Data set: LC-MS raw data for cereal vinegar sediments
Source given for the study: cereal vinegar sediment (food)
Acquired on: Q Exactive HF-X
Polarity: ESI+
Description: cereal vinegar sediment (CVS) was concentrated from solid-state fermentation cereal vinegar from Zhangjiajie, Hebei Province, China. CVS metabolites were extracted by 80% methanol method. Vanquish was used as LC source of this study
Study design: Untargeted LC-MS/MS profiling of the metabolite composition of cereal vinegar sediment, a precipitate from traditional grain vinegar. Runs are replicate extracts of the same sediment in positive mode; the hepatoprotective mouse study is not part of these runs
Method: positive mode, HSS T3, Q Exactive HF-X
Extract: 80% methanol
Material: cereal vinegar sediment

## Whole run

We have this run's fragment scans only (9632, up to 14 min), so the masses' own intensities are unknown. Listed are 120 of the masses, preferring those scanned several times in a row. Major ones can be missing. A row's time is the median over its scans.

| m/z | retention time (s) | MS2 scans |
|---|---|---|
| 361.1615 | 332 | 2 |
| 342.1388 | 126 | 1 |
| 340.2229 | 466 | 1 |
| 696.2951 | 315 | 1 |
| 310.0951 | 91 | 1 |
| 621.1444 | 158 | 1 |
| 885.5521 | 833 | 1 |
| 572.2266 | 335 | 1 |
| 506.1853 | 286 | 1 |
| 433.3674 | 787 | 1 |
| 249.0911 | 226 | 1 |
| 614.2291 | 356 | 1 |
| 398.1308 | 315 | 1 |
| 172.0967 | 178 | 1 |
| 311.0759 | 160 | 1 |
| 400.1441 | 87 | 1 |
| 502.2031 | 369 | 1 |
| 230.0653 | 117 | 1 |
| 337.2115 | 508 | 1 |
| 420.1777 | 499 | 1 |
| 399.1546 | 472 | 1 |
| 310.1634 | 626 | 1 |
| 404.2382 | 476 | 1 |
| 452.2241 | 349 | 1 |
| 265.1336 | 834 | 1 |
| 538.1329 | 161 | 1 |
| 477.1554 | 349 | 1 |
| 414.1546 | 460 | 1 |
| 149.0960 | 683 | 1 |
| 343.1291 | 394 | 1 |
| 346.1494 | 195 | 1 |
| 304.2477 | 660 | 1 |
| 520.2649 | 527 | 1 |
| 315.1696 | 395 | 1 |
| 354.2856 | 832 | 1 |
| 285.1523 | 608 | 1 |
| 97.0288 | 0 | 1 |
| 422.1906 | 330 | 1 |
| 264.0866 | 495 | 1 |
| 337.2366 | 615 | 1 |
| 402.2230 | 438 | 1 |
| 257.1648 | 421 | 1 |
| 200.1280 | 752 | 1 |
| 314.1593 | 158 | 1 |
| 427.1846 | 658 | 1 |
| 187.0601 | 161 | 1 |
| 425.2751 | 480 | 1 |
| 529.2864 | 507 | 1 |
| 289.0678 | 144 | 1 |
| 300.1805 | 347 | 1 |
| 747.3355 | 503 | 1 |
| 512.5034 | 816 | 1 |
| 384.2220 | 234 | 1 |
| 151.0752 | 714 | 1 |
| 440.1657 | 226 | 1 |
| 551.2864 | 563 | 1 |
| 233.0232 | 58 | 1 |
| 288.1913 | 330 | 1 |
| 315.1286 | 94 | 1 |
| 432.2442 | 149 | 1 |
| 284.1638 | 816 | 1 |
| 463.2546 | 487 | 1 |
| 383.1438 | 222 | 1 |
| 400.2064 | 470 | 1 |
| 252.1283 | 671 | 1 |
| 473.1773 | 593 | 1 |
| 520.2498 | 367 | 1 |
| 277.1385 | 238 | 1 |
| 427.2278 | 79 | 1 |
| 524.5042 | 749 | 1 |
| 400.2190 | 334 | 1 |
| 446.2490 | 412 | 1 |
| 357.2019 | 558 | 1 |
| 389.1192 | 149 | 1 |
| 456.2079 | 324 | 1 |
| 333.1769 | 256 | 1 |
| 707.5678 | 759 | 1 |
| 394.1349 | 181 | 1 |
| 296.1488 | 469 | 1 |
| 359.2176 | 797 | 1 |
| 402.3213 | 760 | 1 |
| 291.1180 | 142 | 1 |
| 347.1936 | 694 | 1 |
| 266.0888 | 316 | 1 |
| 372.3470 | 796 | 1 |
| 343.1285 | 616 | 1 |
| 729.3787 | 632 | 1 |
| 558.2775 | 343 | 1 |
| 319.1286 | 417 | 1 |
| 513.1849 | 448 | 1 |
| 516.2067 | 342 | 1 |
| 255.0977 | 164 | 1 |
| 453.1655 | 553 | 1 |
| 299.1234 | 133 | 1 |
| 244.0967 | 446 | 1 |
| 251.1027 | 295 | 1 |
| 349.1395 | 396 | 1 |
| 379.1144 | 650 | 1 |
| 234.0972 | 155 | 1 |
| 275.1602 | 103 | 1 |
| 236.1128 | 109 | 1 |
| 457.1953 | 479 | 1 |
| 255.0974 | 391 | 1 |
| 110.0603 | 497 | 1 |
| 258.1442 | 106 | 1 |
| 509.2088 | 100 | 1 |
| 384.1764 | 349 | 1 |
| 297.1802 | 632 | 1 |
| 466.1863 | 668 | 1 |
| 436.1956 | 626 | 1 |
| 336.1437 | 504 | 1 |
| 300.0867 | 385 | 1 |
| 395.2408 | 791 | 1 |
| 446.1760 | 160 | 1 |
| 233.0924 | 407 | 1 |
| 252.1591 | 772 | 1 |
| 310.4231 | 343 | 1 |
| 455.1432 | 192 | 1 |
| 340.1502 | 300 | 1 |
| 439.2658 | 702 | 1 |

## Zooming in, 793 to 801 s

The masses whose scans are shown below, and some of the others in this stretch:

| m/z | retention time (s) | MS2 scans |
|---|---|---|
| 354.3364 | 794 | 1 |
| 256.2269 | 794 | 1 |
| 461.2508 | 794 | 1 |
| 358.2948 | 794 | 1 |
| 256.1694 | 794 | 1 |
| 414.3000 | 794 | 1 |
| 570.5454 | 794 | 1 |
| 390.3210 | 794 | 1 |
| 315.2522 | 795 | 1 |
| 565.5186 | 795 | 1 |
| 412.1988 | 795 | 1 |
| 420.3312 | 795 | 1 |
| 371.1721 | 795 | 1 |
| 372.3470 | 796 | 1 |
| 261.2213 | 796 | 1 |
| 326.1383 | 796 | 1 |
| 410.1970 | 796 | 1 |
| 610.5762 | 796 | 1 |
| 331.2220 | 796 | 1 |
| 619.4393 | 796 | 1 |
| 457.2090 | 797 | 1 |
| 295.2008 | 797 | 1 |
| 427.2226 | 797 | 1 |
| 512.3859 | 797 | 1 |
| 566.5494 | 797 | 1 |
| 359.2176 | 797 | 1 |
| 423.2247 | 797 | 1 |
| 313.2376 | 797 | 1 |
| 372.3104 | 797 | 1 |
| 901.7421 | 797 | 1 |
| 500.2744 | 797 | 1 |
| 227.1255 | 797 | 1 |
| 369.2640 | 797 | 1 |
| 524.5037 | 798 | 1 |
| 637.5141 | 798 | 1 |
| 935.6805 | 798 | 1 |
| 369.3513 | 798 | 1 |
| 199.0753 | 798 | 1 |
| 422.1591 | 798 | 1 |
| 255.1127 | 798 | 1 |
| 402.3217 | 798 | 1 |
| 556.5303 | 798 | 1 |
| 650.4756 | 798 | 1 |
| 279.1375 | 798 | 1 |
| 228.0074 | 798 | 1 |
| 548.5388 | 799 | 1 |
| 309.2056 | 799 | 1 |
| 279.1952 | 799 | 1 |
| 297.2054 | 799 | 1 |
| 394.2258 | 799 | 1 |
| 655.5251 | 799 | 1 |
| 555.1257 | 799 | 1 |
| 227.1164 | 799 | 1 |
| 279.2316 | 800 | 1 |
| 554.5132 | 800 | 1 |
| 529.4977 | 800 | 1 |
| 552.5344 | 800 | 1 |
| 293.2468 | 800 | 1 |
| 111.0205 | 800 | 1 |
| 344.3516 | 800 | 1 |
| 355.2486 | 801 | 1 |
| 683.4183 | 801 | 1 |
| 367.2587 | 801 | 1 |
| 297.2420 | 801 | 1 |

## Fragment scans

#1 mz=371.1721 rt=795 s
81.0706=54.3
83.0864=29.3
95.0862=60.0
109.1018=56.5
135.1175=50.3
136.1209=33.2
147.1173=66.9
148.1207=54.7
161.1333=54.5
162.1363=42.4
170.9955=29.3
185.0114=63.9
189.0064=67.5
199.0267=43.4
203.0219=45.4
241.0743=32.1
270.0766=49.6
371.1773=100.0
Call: Small ions: 161.1333 C12H17+, 147.1173 C11H15+, 135.1175 C10H15+, 109.1018 C8H13+, 95.0862 C7H11+, 83.0864 C6H11+, 81.0706 C6H9+.

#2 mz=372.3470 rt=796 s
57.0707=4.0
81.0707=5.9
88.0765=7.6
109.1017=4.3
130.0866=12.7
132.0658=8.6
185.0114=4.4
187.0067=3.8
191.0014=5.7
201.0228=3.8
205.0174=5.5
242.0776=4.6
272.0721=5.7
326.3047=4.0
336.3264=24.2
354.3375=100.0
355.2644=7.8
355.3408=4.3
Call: Likely formula C22H45NO3 ([M+H]+, ion C22H46NO3+).
Fragment ions:
354.3375 C22H44NO2+ loss of H2O
132.0658 C5H10NO3+
130.0866 C6H12NO2+
109.1017 C8H13+
88.0765 C4H10NO+
81.0707 C6H9+
57.0707 C4H9+

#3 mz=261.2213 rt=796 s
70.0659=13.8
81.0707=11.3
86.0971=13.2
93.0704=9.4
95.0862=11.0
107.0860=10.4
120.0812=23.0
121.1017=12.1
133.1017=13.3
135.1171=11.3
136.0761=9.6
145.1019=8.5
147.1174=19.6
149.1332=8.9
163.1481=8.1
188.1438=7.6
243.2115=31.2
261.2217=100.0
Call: Mass differences fit H2O to 243.2115. Small ions: 149.1332 C11H17+, 147.1174 C11H15+, 145.1019 C11H13+, 135.1171 C10H15+, 133.1017 C10H13+, 121.1017 C9H13+, 107.0860 C8H11+, 95.0862 C7H11+, 93.0704 C7H9+, 81.0707 C6H9+.

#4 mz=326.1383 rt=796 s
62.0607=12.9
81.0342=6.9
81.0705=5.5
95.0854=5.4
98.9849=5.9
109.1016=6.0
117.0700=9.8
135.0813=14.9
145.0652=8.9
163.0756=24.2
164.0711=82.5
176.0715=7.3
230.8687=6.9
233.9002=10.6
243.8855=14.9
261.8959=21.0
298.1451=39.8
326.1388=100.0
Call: Tentative composition C19H20NO4+.
Fragment ions:
326.1388 C19H20NO4+ precursor
298.1451 C18H20NO3+ loss of CO
176.0715 C10H10NO2+
164.0711 C9H10NO2+
163.0756 C10H11O2+
145.0652 C10H9O+
135.0813 C9H11O+
117.0700 C9H9+
109.1016 C8H13+
95.0854 C7H11+
81.0705 C6H9+
81.0342 C5H5O+
62.0607 C2H8NO+

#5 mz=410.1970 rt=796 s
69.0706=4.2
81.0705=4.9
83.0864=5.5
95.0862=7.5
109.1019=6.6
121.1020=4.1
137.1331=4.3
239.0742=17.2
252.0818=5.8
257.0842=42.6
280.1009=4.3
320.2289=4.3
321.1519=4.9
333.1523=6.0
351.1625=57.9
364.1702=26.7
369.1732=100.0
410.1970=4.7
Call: Tentative composition C24H28NO5+. Another ion of the same compound would help confirm this.

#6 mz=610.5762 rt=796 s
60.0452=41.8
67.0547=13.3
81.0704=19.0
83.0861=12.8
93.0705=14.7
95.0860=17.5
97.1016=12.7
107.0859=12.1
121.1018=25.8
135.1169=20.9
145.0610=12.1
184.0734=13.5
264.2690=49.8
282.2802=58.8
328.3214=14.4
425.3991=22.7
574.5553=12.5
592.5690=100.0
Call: Likely the lipid Cer 38:1;O3 (C38H75NO4, [M+H]+).
Fragment ions:
592.5690 C38H74NO3+ loss of H2O
282.2802 C18H36NO+
264.2690 C18H34N+
135.1169 C10H15+
121.1018 C9H13+
107.0859 C8H11+
97.1016 C7H13+
95.0860 C7H11+
93.0705 C7H9+
83.0861 C6H11+
81.0704 C6H9+
67.0547 C5H7+
60.0452 C2H6NO+

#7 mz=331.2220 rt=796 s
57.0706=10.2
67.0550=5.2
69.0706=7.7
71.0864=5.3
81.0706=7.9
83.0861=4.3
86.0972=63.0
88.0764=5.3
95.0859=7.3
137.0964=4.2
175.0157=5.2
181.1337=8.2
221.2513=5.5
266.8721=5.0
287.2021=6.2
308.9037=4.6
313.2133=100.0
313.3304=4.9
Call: Formula C16H30N2O5 ([M+H]+), rings plus double bonds: 3. No structure assigned.
Fragment ions:
313.2133 C16H29N2O4+ loss of H2O
181.1337 C10H17N2O+
137.0964 C9H13O+
95.0859 C7H11+
88.0764 C4H10NO+
86.0972 C5H12N+
83.0861 C6H11+
81.0706 C6H9+
71.0864 C5H11+
69.0706 C5H9+
67.0550 C5H7+
57.0706 C4H9+

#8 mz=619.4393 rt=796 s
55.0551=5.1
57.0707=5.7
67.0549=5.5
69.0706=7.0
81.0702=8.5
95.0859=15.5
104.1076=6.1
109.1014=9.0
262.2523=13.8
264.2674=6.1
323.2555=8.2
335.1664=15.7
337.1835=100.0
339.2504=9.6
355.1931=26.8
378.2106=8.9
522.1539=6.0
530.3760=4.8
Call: Small ions: 109.1014 C8H13+, 104.1076 C5H14NO+, 95.0859 C7H11+, 81.0702 C6H9+, 69.0706 C5H9+, 67.0549 C5H7+.

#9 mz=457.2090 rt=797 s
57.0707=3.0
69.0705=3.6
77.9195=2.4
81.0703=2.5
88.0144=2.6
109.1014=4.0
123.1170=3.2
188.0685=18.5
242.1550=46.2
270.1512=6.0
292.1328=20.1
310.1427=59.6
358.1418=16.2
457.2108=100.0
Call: Small ions: 123.1170 C9H15+, 109.1014 C8H13+, 69.0705 C5H9+.

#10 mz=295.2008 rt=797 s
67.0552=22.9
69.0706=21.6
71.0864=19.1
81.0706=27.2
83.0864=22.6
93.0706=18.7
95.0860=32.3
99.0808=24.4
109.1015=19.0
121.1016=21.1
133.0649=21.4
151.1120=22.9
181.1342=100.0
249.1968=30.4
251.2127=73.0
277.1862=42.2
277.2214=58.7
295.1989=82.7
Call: Mass differences fit CO2 to 251.2127, CH2O2 to 249.1968. Small ions: 151.1120 C10H15O+, 133.0649 C9H9O+, 121.1016 C9H13+, 109.1015 C8H13+, 99.0808 C6H11O+, 95.0860 C7H11+, 93.0706 C7H9+, 83.0864 C6H11+, 81.0706 C6H9+, 69.0706 C5H9+.

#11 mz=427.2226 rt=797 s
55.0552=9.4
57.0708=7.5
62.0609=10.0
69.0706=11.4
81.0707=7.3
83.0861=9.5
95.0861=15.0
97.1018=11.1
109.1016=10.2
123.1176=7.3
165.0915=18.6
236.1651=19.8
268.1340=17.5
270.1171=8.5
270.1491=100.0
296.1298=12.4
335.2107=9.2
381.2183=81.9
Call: Likely formula C24H30N2O5 ([M+H]+, ion C24H31N2O5+).
Fragment ions:
381.2183 C23H29N2O3+ loss of CH2O2
296.1298 C18H18NO3+
270.1491 C17H20NO2+
268.1340 C17H18NO2+
236.1651 C14H22NO2+
165.0915 C10H13O2+
123.1176 C9H15+
109.1016 C8H13+
97.1018 C7H13+
95.0861 C7H11+
83.0861 C6H11+
81.0707 C6H9+
69.0706 C5H9+
62.0609 C2H8NO+
57.0708 C4H9+
55.0552 C4H7+

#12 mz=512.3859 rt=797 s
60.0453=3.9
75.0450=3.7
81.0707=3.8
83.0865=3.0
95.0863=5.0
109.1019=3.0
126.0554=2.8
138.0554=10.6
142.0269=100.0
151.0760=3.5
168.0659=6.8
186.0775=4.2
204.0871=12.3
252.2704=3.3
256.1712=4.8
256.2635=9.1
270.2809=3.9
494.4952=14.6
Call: Tentative composition C29H55NO4P+.
Fragment ions:
256.1712 C17H22NO+
142.0269 C2H9NO4P+
95.0863 C7H11+

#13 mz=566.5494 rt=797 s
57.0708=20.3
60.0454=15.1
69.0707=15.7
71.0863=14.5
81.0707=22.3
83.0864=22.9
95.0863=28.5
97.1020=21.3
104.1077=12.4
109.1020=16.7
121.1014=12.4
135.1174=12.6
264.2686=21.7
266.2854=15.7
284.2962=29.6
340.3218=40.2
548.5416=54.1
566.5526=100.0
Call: Level 3: Cer 18:1;O2/18:0 | C36H71NO3 | [M+H]+.
Fragment ions:
566.5526 C36H72NO3+ precursor
548.5416 C36H70NO2+ loss of H2O
340.3218 C21H42NO2+
284.2962 C18H38NO+
266.2854 C18H36N+
135.1174 C10H15+
121.1014 C9H13+
109.1020 C8H13+
97.1020 C7H13+
95.0863 C7H11+
83.0864 C6H11+
81.0707 C6H9+
71.0863 C5H11+
69.0707 C5H9+
60.0454 C2H6NO+
57.0708 C4H9+

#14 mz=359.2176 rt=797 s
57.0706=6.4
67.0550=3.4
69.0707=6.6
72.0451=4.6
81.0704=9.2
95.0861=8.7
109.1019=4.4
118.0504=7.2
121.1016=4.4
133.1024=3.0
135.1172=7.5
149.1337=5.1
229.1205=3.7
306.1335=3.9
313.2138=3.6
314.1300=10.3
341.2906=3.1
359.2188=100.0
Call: Mass differences fit CH2O2 to 313.2138. Small ions: 149.1337 C11H17+, 135.1172 C10H15+, 121.1016 C9H13+, 118.0504 C4H8NO3+, 109.1019 C8H13+, 95.0861 C7H11+, 81.0704 C6H9+, 72.0451 C3H6NO+, 69.0707 C5H9+, 67.0550 C5H7+, 57.0706 C4H9+.

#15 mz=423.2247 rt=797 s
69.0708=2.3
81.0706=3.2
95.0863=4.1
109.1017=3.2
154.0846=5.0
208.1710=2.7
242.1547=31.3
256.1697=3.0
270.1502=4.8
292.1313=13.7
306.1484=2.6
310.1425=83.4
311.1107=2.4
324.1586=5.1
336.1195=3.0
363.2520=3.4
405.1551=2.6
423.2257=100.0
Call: Not annotated.

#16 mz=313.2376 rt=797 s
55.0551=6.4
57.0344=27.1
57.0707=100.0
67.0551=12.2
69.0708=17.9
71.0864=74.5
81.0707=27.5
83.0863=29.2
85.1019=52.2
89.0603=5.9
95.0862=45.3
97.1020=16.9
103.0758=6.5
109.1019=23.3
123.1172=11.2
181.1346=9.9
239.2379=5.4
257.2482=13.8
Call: Ion formula C18H33O4+; adduct and structure open.
Fragment ions:
257.2482 C16H33O2+ loss of C2O2
239.2379 C16H31O+ loss of C2H2O3
123.1172 C9H15+
109.1019 C8H13+
103.0758 C5H11O2+
97.1020 C7H13+
95.0862 C7H11+
85.1019 C6H13+
83.0863 C6H11+
81.0707 C6H9+
71.0864 C5H11+
69.0708 C5H9+
67.0551 C5H7+
57.0707 C4H9+
57.0344 C3H5O+
55.0551 C4H7+

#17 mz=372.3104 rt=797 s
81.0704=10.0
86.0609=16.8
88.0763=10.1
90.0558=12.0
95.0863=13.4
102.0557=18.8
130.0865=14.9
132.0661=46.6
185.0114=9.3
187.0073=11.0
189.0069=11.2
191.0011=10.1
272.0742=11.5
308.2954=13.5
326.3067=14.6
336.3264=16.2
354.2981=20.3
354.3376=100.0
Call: Ion formula C21H42NO4+; adduct and structure open.

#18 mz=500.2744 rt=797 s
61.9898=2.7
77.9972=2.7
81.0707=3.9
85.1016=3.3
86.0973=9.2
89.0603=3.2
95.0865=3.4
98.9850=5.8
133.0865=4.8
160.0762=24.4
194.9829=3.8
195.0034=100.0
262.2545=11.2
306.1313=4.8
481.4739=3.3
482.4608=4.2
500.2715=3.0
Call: Likely formula C23H44NO7P ([M+Na]+, ion C23H44NNaO7P+). Class: Glycerophospholipids. A better scan would help confirm this.
Fragment ions:
500.2715 C23H44NNaO7P+ precursor
262.2545 C18H32N+
195.0034 C3H9NaO6P+
160.0762 C10H10NO+
133.0865 C6H13O3+
86.0973 C5H12N+
Possible structures for C23H44NO7P [M+Na]+ (probability):
GP-NAE 18:2, CCCCCC=CCC=CCCCCCCCC(=O)NCCOP(=O)(O)OCC(O)CO 21%
none of these 79%

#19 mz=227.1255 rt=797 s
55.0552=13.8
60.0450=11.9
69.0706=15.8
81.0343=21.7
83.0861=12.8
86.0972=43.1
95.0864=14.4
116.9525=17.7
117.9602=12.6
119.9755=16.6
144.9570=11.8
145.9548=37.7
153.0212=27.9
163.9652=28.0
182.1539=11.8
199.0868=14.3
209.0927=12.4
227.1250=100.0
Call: Small ions: 83.0861 C6H11+, 69.0706 C5H9+, 60.0450 C2H6NO+.

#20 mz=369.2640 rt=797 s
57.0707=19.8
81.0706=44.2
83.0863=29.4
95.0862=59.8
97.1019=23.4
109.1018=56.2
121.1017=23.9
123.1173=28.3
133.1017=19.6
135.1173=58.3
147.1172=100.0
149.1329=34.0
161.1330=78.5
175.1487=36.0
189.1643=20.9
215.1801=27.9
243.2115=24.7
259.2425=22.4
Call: Candidate ion formulas, none certain: C21H37O5+ 0.64. Top candidate: [M+H]+ of C21H36O5. If C21H37O5+: peaks explained: 259.2425 C19H31+, 243.2115 C18H27+, 189.1643 C14H21+, 175.1487 C13H19+, 161.1330 C12H17+, 149.1329 C11H17+, 147.1172 C11H15+, 135.1173 C10H15+, 133.1017 C10H13+, 123.1173 C9H15+, 121.1017 C9H13+, 109.1018 C8H13+, 97.1019 C7H13+, 95.0862 C7H11+, 83.0863 C6H11+, 81.0706 C6H9+, 57.0707 C4H9+.

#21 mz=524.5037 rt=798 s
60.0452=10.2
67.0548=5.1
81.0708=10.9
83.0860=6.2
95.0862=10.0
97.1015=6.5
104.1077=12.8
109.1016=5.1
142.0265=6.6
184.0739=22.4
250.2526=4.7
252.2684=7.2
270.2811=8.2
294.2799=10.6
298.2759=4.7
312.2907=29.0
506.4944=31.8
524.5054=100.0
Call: Small ions: 109.1016 C8H13+, 104.1077 C5H14NO+, 97.1015 C7H13+, 95.0862 C7H11+, 83.0860 C6H11+, 81.0708 C6H9+, 67.0548 C5H7+, 60.0452 C2H6NO+. Often a marker: 104.1077 (choline); isomers are possible.

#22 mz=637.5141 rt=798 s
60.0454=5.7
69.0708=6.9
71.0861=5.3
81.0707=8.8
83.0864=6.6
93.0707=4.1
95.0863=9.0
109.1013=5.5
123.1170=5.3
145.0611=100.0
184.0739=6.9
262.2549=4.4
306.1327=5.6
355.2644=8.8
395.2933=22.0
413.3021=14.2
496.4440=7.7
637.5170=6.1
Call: Ion formula C37H69N2O6+; adduct and structure open. Another ion of the same compound would help confirm this.
Fragment ions:
637.5170 C37H69N2O6+ precursor
413.3021 C22H41N2O5+
395.2933 C22H39N2O4+
262.2549 C18H32N+
145.0611 C5H9N2O3+
123.1170 C9H15+
109.1013 C8H13+
95.0863 C7H11+
93.0707 C7H9+
83.0864 C6H11+
81.0707 C6H9+
71.0861 C5H11+
69.0708 C5H9+
60.0454 C2H6NO+

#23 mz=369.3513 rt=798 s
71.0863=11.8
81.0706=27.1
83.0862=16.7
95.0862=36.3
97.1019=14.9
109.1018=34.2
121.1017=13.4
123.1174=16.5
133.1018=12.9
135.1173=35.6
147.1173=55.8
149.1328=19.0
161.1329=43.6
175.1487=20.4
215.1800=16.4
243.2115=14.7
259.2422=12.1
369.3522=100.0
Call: Ion formula C27H45+; adduct and structure open. Class: Steroids and steroid derivatives.
Fragment ions:
369.3522 C27H45+ precursor
243.2115 C18H27+
215.1800 C16H23+
175.1487 C13H19+
161.1329 C12H17+
149.1328 C11H17+
147.1173 C11H15+
135.1173 C10H15+
133.1018 C10H13+
123.1174 C9H15+
121.1017 C9H13+
109.1018 C8H13+
97.1019 C7H13+
95.0862 C7H11+
83.0862 C6H11+
81.0706 C6H9+
71.0863 C5H11+

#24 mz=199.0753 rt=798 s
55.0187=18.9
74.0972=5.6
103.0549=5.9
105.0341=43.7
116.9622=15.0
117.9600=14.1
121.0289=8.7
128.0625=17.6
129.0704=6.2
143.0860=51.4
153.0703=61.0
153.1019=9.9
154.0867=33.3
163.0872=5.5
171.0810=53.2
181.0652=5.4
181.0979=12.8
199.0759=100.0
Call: Ion formula C13H11O2+; adduct and structure open.
Fragment ions:
199.0759 C13H11O2+ precursor
181.0652 C13H9O+ loss of H2O
171.0810 C12H11O+ loss of CO
153.0703 C12H9+ loss of CH2O2
143.0860 C11H11+ loss of C2O2
129.0704 C10H9+ loss of C3H2O2
128.0625 C10H8+•
121.0289 C7H5O2+ loss of C6H6
105.0341 C7H5O+ loss of C6H6O
103.0549 C8H7+ loss of C5H4O2
55.0187 C3H3O+

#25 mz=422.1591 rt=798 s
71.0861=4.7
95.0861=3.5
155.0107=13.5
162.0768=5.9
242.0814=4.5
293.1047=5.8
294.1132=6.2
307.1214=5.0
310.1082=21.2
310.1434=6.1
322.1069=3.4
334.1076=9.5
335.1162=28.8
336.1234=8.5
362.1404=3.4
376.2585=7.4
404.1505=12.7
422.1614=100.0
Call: Tentative composition C24H24NO6+. A better scan would help confirm this.
Fragment ions:
422.1614 C24H24NO6+ precursor
404.1505 C24H22NO5+ loss of H2O
362.1404 C22H20NO4+ loss of C2H4O2
336.1234 C20H18NO4+ loss of C4H6O2
335.1162 C20H17NO4+•
310.1082 C18H16NO4+
307.1214 C19H17NO3+•
294.1132 C18H16NO3+
242.0814 C14H12NO3+
162.0768 C6H12NO4+
95.0861 C7H11+
71.0861 C5H11+

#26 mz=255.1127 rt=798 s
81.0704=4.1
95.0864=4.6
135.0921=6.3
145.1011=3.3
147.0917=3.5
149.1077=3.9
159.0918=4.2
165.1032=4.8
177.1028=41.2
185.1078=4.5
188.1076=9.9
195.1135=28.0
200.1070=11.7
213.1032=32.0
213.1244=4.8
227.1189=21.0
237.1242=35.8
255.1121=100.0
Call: Mass differences fit CO to 227.1189, C2H2O to 213.1032. Small ions: 165.1032 C9H13N2O+, 149.1077 C9H13N2+, 135.0921 C8H11N2+, 95.0864 C7H11+, 81.0704 C6H9+.

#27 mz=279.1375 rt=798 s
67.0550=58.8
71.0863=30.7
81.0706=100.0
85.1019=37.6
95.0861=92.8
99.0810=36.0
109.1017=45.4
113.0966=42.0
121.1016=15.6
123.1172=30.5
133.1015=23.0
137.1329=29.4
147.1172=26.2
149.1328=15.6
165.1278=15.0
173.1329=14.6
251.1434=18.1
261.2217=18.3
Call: Ion formula C19H19O2+; adduct and structure open.
Fragment ions:
251.1434 C18H19O+ loss of CO
147.1172 C11H15+
133.1015 C10H13+
121.1016 C9H13+
113.0966 C7H13O+
109.1017 C8H13+
99.0810 C6H11O+
95.0861 C7H11+
81.0706 C6H9+
71.0863 C5H11+
67.0550 C5H7+

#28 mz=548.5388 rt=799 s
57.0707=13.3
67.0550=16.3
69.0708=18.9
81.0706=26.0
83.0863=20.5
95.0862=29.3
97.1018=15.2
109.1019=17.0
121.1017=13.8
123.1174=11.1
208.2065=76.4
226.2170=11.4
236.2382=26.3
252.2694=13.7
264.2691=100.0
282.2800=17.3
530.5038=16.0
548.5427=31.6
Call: Appears at about the same time as scan 13, and the two masses fit one molecule, C36H71NO3, as [M+H]+ there and [M+H-H2O]+ here. So this ion is probably C36H70NO2+.
Fragment ions:
548.5427 C36H70NO2+ precursor
282.2800 C18H36NO+
264.2691 C18H34N+
252.2694 C17H34N+
236.2382 C16H30N+
226.2170 C14H28NO+
208.2065 C14H26N+
123.1174 C9H15+
121.1017 C9H13+
109.1019 C8H13+
97.1018 C7H13+
95.0862 C7H11+
83.0863 C6H11+
81.0706 C6H9+
69.0708 C5H9+
67.0550 C5H7+
57.0707 C4H9+

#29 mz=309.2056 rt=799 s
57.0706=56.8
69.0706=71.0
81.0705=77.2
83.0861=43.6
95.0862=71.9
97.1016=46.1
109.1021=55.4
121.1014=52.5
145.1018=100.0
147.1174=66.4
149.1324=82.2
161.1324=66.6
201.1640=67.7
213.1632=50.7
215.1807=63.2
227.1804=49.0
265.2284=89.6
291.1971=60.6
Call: Ion formula C18H29O4+; adduct and structure open. Another ion of the same compound would help confirm this.
Fragment ions:
291.1971 C18H27O3+ loss of H2O
227.1804 C17H23+
215.1807 C16H23+ loss of C2H6O4
201.1640 C15H21+
161.1324 C12H17+
149.1324 C11H17+
147.1174 C11H15+
145.1018 C11H13+
121.1014 C9H13+
109.1021 C8H13+
97.1016 C7H13+
95.0862 C7H11+
83.0861 C6H11+
81.0705 C6H9+
69.0706 C5H9+
57.0706 C4H9+

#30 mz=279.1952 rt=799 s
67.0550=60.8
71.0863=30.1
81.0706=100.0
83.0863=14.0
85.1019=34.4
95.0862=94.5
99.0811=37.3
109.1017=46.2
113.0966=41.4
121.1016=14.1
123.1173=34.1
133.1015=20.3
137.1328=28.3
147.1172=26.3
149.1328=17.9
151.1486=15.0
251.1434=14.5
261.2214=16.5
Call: Ion formula C17H27O3+; adduct and structure open.
Fragment ions:
151.1486 C11H19+
149.1328 C11H17+
147.1172 C11H15+
137.1328 C10H17+
133.1015 C10H13+
123.1173 C9H15+
121.1016 C9H13+
113.0966 C7H13O+
109.1017 C8H13+
99.0811 C6H11O+
95.0862 C7H11+
85.1019 C6H13+
83.0863 C6H11+
81.0706 C6H9+
71.0863 C5H11+
67.0550 C5H7+

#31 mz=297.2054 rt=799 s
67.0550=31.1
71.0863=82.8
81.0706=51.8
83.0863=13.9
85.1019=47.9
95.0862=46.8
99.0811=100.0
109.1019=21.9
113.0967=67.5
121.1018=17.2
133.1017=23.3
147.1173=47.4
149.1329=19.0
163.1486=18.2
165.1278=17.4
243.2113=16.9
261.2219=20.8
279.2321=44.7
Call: Tentative composition C17H29O4+.
Fragment ions:
165.1278 C11H17O+
163.1486 C12H19+
149.1329 C11H17+
147.1173 C11H15+
133.1017 C10H13+
121.1018 C9H13+
113.0967 C7H13O+
109.1019 C8H13+
99.0811 C6H11O+
95.0862 C7H11+
85.1019 C6H13+
83.0863 C6H11+
81.0706 C6H9+
71.0863 C5H11+
67.0550 C5H7+

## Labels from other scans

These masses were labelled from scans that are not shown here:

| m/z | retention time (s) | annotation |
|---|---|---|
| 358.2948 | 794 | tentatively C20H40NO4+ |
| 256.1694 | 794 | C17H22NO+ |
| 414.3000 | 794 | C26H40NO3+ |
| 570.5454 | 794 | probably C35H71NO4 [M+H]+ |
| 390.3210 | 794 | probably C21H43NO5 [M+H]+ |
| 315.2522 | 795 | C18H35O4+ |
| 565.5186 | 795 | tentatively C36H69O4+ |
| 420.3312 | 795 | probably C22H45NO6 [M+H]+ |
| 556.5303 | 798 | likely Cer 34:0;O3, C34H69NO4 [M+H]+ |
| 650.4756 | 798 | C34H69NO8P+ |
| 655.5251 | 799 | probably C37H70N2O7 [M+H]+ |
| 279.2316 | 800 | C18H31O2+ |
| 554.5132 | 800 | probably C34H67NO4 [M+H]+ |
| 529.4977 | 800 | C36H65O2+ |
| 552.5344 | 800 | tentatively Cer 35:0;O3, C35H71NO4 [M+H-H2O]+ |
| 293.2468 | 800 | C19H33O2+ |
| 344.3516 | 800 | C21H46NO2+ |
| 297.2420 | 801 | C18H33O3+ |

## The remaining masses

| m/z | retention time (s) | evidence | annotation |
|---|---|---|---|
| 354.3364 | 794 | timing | probably [M+H-H2O]+ of the molecule that gives 372.3470 (C22H45NO3) |
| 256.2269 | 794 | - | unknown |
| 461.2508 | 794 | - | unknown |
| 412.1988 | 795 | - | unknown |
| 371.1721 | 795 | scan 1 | unknown |
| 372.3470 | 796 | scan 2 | probably C22H45NO3 [M+H]+ |
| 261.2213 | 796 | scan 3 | unknown |
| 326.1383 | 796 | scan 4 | tentatively C19H20NO4+ |
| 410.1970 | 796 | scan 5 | tentatively C24H28NO5+ |
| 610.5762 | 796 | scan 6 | likely Cer 38:1;O3, C38H75NO4 [M+H]+ |
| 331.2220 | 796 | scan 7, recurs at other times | probably C16H30N2O5 [M+H]+ (perhaps background, or a peak's tail) |
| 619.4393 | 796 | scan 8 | unknown |
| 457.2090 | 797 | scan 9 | unknown |
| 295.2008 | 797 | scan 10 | unknown |
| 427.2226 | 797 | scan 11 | probably C24H30N2O5 [M+H]+ |
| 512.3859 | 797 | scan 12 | tentatively C29H55NO4P+ |
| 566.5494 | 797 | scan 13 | Cer 18:1;O2/18:0, C36H71NO3 [M+H]+ |
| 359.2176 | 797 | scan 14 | unknown |
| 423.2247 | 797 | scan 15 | unknown |
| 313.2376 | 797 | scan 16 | C18H33O4+ |
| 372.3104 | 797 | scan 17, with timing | probably [M+H-H2O]+ of the molecule that gives 390.3210 (C21H43NO5) |
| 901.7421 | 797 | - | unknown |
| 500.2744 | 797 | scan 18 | probably C23H44NO7P [M+Na]+ |
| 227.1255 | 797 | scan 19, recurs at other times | unknown (perhaps background, or a peak's tail) |
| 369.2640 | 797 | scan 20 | unknown |
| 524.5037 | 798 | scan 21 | unknown |
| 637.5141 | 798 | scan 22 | probably C37H69N2O6+ |
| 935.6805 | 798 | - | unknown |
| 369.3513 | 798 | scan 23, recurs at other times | C27H45+ (perhaps background, or a peak's tail) |
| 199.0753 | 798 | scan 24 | C13H11O2+ |
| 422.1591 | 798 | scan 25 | tentatively C24H24NO6+ |
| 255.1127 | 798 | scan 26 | unknown |
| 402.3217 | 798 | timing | probably [M+H-H2O]+ of the molecule that gives 420.3312 (C22H45NO6) |
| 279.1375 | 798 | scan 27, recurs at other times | C19H19O2+ (perhaps background, or a peak's tail) |
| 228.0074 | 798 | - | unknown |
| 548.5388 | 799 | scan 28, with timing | probably [M+H-H2O]+ of the molecule that gives 566.5494 (Cer 18:1;O2/18:0) |
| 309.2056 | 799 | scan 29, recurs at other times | probably C18H29O4+ (perhaps background, or a peak's tail) |
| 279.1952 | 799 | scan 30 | C17H27O3+ |
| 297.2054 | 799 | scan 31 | tentatively C17H29O4+ |
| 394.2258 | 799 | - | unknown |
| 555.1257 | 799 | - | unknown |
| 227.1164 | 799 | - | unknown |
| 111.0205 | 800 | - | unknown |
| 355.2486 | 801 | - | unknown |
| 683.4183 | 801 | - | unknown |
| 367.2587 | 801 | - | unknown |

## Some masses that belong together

- At 794 s, 2 masses probably come from one molecule, C21H43NO5: 390.3210 [M+H]+ and 372.3104 [M+H-H2O]+.
- At 795 s, 2 masses probably come from one molecule, C22H45NO6: 420.3312 [M+H]+ and 402.3217 [M+H-H2O]+.
- At 796 s, 2 masses probably come from one molecule, C22H45NO3: 372.3470 [M+H]+ and 354.3364 [M+H-H2O]+.
- At 797 s, 2 masses probably come from one molecule, Cer 18:1;O2/18:0 (C36H71NO3): 566.5494 [M+H]+ and 548.5388 [M+H-H2O]+.